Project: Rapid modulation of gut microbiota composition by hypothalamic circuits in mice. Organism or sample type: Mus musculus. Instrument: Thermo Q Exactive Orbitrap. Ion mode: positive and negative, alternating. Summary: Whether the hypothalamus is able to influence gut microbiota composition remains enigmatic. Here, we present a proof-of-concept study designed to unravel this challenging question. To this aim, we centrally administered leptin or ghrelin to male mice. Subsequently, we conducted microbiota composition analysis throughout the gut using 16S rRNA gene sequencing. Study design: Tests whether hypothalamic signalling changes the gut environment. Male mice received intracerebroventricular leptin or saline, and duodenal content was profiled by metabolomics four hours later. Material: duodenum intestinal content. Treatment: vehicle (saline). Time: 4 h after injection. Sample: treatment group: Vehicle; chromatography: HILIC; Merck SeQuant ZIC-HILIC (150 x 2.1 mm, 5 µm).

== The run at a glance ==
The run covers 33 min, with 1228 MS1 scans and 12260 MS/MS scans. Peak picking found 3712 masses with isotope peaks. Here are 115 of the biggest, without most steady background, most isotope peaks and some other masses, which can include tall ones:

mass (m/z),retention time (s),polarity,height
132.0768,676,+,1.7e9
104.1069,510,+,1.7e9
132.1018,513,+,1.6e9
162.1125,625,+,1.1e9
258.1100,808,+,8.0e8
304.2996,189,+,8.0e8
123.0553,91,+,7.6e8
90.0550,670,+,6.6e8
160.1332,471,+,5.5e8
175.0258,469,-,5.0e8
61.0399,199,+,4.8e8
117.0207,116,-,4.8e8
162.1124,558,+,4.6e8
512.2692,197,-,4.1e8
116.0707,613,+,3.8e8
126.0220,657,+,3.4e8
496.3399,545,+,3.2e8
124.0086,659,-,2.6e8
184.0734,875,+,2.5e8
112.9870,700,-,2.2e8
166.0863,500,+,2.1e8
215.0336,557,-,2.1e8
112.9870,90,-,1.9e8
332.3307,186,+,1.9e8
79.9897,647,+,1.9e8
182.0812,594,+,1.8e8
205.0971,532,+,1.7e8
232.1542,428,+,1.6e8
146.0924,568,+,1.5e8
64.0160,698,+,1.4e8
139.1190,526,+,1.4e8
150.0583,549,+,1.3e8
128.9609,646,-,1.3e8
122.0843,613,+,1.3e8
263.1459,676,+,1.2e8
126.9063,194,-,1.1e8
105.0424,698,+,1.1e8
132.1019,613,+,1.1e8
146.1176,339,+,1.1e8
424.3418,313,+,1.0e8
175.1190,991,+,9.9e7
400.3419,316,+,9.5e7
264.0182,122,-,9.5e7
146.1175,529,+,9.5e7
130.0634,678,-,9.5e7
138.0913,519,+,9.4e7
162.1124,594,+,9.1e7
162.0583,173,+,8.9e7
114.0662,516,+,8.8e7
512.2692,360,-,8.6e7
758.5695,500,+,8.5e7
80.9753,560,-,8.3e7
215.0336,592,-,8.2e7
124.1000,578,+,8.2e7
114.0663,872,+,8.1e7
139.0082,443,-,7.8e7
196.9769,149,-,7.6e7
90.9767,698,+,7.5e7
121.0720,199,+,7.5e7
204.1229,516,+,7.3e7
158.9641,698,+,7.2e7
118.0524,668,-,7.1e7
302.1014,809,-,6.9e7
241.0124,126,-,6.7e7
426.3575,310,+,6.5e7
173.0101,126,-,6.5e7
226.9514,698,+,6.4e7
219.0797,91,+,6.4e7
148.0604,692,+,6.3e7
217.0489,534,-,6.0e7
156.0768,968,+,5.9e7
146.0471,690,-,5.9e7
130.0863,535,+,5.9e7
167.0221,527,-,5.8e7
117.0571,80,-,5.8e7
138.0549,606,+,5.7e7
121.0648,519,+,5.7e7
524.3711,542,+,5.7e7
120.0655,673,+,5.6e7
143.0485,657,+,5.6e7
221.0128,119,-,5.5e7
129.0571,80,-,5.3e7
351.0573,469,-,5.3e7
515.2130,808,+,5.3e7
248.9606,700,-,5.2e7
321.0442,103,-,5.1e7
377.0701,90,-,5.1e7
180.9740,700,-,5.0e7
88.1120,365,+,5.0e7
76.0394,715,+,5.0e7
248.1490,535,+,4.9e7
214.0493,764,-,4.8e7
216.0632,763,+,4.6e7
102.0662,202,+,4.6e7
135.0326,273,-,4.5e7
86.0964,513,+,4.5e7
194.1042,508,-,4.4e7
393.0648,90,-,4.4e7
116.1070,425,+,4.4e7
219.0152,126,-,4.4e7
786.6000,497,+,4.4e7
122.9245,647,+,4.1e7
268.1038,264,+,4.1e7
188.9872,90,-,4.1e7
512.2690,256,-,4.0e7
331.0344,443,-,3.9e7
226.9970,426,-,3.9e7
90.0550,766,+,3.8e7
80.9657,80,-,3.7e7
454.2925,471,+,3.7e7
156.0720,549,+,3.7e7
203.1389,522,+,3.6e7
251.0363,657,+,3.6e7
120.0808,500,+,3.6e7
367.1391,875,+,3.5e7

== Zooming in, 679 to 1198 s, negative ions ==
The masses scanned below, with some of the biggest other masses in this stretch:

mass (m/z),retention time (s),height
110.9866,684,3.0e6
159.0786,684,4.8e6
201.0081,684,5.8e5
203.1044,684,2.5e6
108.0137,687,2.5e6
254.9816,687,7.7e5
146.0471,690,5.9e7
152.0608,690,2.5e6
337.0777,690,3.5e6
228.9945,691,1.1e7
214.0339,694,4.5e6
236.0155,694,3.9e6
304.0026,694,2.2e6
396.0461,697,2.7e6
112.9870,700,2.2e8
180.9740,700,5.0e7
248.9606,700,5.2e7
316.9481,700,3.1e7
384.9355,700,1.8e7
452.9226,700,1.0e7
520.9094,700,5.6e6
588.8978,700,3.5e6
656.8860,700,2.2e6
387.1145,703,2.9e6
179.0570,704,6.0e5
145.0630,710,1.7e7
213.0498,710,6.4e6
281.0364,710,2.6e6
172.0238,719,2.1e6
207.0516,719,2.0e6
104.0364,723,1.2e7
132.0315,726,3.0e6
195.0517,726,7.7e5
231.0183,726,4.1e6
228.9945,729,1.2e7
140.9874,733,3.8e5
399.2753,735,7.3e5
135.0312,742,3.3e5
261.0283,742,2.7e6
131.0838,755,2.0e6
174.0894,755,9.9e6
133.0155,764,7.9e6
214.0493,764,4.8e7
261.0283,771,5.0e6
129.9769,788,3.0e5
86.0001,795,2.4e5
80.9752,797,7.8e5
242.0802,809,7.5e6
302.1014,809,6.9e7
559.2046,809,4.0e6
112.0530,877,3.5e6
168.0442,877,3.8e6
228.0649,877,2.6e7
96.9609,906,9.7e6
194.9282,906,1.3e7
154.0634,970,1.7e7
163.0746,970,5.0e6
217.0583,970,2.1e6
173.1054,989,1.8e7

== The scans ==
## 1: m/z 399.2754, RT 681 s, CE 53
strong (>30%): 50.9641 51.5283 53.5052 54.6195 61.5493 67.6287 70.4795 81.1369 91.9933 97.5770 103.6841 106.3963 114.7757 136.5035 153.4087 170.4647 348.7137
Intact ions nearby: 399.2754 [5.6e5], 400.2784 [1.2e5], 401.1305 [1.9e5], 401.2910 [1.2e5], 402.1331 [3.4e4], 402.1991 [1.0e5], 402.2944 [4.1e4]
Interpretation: Best ion formula, uncertain: C22H39O6-. Some main peaks are unassigned, so the spectrum may be mixed.

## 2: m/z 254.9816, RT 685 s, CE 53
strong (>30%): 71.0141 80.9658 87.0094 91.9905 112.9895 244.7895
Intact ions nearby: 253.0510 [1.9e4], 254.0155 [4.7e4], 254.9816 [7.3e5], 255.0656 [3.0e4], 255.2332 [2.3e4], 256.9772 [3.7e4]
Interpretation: Best ion formula, uncertain: C6H7O9S-. (p = 0.50).
Possible structures for C6H8O9S [M-H]- (probability):
- 0.25 ascorbic acid 2-sulfate, O=C1OC(C(O)CO)C(O)=C1OS(=O)(=O)O
- 0.75 other
Assigned peaks:
- 87.0094 = C3H3O3-
- 80.9658 = HO3S-
- 71.0141 = C3H3O2-

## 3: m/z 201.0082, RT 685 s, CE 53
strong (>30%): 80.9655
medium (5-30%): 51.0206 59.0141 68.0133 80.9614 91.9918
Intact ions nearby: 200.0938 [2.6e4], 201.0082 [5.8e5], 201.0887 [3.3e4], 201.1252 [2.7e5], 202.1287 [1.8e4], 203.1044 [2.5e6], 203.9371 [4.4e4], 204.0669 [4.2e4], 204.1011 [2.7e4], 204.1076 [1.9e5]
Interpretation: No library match. Ranked ion formulas (unconfirmed): C5H5N4O3S- 0.10. Fragments with one fitting formula: 59.0141 C2H3O2-.

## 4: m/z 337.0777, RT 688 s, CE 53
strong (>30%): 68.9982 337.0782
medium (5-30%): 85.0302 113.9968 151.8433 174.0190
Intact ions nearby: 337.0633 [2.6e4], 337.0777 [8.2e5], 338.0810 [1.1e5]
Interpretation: [M-H]- of C12H18O11: ascorbyl glucoside, O=C1OC(C(O)CO)C(O)=C1OC1OC(CO)C(O)C(O)C1O, or an isomer much like it. (p = 0.90).
Possible structures for C12H18O11 [M-H]- (probability):
- 0.48 ascorbyl glucoside, O=C1OC(C(O)CO)C(O)=C1OC1OC(CO)C(O)C(O)C1O
- 0.16 O=C1OC(C(O)CO)C(O)=C1OC1C(CO)OC(O)C(O)C1O
- 0.14 CC1OC(OOC2=C(O)C(C(O)CO)OC2=O)C(O)C(O)C1O
- 0.22 other
Assigned peaks:
- 337.0782 = C12H17O11- (precursor)
- 113.9968 = C4H2O4-•
- 85.0302 = C4H5O2-
- 68.9982 = C3HO2-

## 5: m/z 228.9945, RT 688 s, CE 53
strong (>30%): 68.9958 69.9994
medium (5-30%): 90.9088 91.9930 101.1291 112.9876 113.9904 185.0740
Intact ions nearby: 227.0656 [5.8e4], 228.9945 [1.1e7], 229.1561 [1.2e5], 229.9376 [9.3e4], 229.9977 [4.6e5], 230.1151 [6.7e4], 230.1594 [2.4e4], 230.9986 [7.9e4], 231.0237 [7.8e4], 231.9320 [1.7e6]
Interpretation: The ion is C4H3F6O4-. This scan alone may not settle the call.

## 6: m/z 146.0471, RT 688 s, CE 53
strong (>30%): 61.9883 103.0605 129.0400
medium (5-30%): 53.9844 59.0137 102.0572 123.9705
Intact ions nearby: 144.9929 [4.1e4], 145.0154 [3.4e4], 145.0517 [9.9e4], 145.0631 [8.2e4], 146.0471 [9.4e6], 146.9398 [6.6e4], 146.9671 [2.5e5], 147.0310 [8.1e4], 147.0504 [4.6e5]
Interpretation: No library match. Formula: undetermined. Mass differences fit CO2 to 102.0572. Fragments with one fitting formula: 59.0137 C2H3O2-.

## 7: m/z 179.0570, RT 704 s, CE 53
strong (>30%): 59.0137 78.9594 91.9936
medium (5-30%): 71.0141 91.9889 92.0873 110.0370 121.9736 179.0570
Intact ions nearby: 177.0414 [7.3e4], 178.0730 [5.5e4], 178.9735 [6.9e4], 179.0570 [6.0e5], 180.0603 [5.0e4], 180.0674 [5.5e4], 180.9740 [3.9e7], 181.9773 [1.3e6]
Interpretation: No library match. Formula: undetermined. Fragments with one fitting formula: 71.0141 C3H3O2-, 59.0137 C2H3O2-.

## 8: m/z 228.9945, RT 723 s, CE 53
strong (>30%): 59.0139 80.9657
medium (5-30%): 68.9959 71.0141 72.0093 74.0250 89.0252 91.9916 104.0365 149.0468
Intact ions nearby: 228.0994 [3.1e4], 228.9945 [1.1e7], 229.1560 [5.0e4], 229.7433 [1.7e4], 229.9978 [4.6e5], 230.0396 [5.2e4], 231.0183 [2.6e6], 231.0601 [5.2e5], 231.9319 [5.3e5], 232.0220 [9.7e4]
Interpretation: Best ion formula, uncertain: C4H3F6O4-. This scan alone may not settle the call. Some main peaks are unassigned, so the spectrum may be mixed.

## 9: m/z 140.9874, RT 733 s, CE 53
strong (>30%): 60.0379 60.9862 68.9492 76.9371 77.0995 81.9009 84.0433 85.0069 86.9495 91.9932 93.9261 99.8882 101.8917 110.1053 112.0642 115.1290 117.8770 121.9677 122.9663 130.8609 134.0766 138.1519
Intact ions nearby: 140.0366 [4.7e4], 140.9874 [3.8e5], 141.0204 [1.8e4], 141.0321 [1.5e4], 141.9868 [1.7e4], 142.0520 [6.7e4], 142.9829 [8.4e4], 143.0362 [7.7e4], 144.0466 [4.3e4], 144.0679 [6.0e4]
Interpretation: Likely inorganic or metal-containing ion. (p = 0.65)

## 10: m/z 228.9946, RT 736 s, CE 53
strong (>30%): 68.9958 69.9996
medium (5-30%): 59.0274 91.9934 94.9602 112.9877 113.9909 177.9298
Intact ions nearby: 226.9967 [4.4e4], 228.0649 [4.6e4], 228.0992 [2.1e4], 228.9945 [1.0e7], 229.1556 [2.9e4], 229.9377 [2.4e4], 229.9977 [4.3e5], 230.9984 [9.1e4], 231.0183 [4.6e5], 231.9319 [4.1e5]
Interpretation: Best ion formula, uncertain: C4H3F6O4-. This scan alone may not settle the call. (p = 0.81).
Assigned peaks:
- 68.9958 = CF3-

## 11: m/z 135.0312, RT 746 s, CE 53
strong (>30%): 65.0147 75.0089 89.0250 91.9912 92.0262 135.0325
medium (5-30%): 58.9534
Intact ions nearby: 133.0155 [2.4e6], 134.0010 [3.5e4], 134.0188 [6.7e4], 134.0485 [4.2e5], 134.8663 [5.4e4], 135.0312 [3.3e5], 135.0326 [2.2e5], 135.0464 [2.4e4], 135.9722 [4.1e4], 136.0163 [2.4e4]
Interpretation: The ion is C5H3N4O-.

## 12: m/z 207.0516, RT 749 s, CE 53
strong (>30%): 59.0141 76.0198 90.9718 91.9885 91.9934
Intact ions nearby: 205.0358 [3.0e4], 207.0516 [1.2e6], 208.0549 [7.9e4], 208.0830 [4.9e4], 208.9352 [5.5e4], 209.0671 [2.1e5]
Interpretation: Best ion formula, uncertain: C7H11O7-. This scan alone may not settle the call. Some main peaks are unassigned, so the spectrum may be mixed.

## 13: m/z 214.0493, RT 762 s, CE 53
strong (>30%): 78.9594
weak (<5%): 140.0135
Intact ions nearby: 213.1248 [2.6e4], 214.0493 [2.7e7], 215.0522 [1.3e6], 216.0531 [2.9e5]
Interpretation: Likely glycerol-3-phosphoethanolamine, NCCOP(=O)(O)OCC(O)CO (C5H14NO6P, [M-H]-). (p = 0.76).
Possible structures for C5H14NO6P [M-H]- (probability):
- 0.76 glycerol-3-phosphoethanolamine, NCCOP(=O)(O)OCC(O)CO
- 0.03 NCCOP(=O)(O)OC(CO)CO (in silico)
- 0.21 other
Assigned peaks:
- 78.9594 = O3P- metaphosphate

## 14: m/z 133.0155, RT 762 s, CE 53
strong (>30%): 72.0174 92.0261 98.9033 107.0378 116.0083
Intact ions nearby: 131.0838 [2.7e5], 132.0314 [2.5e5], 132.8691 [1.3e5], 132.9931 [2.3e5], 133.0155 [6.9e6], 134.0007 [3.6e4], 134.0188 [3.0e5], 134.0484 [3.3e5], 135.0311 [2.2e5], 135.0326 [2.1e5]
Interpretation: Best ion formula, uncertain: C5HN4O-. This scan alone may not settle the call. Some main peaks are unassigned, so the spectrum may be mixed.

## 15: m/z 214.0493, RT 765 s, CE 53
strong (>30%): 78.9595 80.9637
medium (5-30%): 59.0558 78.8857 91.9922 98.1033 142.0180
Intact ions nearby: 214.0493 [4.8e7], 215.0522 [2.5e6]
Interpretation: [M-H]- of C5H14NO6P; best candidate, uncertain: glycerol-3-phosphoethanolamine, NCCOP(=O)(O)OCC(O)CO. This scan alone may not settle the call. (p = 0.66).
Possible structures for C5H14NO6P [M-H]- (probability):
- 0.66 glycerol-3-phosphoethanolamine, NCCOP(=O)(O)OCC(O)CO
- 0.03 NCCOP(=O)(O)OC(CO)CO (in silico)
- 0.31 other
Assigned peaks:
- 78.9595 = O3P-

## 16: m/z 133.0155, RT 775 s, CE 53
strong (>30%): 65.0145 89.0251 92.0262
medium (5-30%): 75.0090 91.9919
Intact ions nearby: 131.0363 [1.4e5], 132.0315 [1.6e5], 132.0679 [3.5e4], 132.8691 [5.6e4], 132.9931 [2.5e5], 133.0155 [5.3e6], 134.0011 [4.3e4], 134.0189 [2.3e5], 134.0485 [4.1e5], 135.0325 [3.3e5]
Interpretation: Best ion formula, uncertain: C5HN4O-. Some main peaks are unassigned, so the spectrum may be mixed.

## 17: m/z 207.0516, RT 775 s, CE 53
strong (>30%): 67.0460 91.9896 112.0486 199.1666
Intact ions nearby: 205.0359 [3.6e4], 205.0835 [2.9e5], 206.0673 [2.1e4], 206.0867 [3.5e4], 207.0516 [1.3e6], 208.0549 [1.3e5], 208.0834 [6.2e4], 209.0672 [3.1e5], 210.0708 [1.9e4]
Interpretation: Best ion formula, uncertain: C7H11O7-. This scan alone may not settle the call. Some main peaks are unassigned, so the spectrum may be mixed.

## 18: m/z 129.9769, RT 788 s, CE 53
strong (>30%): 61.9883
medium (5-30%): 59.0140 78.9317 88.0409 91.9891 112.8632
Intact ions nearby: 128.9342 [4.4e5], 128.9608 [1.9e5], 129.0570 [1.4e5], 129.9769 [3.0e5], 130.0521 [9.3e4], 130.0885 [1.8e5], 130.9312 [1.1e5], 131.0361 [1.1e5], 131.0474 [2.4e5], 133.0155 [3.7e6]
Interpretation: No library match. Formula: undetermined. The spectrum may be mixed.

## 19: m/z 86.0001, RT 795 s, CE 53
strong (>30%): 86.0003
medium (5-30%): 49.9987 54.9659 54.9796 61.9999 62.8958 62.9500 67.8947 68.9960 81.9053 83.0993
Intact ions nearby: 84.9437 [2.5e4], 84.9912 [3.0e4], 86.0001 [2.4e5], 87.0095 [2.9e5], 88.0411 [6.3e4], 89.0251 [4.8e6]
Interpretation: Likely inorganic or metal-containing ion. (p = 0.65)

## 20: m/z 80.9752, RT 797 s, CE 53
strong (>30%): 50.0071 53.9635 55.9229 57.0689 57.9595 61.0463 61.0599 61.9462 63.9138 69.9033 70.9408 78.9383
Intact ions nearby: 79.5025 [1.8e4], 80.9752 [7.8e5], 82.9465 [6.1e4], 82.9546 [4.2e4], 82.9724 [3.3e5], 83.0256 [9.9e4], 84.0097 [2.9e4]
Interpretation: Likely inorganic or metal-containing ion. (p = 0.65)

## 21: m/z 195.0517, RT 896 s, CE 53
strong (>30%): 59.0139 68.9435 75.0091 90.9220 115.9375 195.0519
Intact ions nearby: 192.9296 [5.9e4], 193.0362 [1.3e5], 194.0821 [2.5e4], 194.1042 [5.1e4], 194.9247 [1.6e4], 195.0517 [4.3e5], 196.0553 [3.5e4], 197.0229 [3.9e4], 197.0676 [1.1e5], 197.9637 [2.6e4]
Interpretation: Best ion formula, uncertain: C6H11O7-. This scan alone may not settle the call. (p = 0.85).
Assigned peaks:
- 195.0519 = C6H11O7- (precursor)
- 75.0091 = C2H3O3-
- 59.0139 = C2H3O2-

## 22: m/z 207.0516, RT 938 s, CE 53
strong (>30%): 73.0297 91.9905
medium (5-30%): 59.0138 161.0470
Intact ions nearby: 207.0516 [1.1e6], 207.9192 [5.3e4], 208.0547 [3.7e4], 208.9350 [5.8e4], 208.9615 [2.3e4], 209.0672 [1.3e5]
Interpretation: Best ion formula, uncertain: C7H11O7-. This scan alone may not settle the call. (p = 0.87).
Assigned peaks:
- 73.0297 = C3H5O2-
- 59.0138 = C2H3O2-

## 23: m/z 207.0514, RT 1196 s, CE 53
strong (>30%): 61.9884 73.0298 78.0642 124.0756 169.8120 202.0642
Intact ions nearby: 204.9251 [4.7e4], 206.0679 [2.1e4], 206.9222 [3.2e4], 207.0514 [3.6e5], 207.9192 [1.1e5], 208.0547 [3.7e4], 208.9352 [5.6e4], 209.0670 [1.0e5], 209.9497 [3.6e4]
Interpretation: The ion is C7H11O7-. This scan alone may not settle the call. Some main peaks are unassigned, so the spectrum may be mixed.

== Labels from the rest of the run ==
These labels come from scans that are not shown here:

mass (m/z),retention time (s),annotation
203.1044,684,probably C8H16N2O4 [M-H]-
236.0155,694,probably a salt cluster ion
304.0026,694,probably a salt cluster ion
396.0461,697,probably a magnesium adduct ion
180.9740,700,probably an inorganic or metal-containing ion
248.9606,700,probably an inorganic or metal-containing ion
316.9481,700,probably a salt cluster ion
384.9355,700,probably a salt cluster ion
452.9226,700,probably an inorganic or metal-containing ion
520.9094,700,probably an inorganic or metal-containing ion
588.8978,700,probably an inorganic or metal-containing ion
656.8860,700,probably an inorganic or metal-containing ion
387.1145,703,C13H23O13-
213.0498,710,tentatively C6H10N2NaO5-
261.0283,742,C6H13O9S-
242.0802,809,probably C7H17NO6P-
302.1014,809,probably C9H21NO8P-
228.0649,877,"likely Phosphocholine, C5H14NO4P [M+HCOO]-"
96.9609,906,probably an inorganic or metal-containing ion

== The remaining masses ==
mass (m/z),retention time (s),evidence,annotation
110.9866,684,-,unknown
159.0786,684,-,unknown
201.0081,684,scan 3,unknown
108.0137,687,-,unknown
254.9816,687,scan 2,tentatively C6H7O9S-
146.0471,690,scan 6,unknown
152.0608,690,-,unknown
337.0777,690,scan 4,"ascorbyl glucoside or an isomer, C12H18O11 [M-H]-"
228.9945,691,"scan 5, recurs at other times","probably C4H3F6O4- (perhaps background, or a peak's tail)"
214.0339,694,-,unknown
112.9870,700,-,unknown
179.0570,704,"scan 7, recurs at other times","unknown (perhaps background, or a peak's tail)"
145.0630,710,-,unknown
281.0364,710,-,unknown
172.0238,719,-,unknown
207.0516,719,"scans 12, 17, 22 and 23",tentatively C7H11O7- (the spectrum may be mixed)
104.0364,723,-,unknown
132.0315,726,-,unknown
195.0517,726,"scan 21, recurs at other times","tentatively C6H11O7- (perhaps background, or a peak's tail)"
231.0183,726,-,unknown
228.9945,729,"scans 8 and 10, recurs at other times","tentatively C4H3F6O4- (the spectrum may be mixed) (perhaps background, or a peak's tail)"
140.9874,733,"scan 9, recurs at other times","probably an inorganic or metal-containing ion (perhaps background, or a peak's tail)"
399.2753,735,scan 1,tentatively C22H39O6- (the spectrum may be mixed)
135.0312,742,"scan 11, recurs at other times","probably C5H3N4O- (perhaps background, or a peak's tail)"
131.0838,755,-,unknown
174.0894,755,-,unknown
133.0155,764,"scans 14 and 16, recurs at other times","tentatively C5HN4O- (the spectrum may be mixed) (perhaps background, or a peak's tail)"
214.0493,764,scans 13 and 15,"likely glycerol-3-phosphoethanolamine, C5H14NO6P [M-H]-"
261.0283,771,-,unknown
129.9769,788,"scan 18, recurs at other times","unknown (perhaps background, or a peak's tail)"
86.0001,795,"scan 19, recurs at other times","probably an inorganic or metal-containing ion (perhaps background, or a peak's tail)"
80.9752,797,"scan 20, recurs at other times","probably an inorganic or metal-containing ion (perhaps background, or a peak's tail)"
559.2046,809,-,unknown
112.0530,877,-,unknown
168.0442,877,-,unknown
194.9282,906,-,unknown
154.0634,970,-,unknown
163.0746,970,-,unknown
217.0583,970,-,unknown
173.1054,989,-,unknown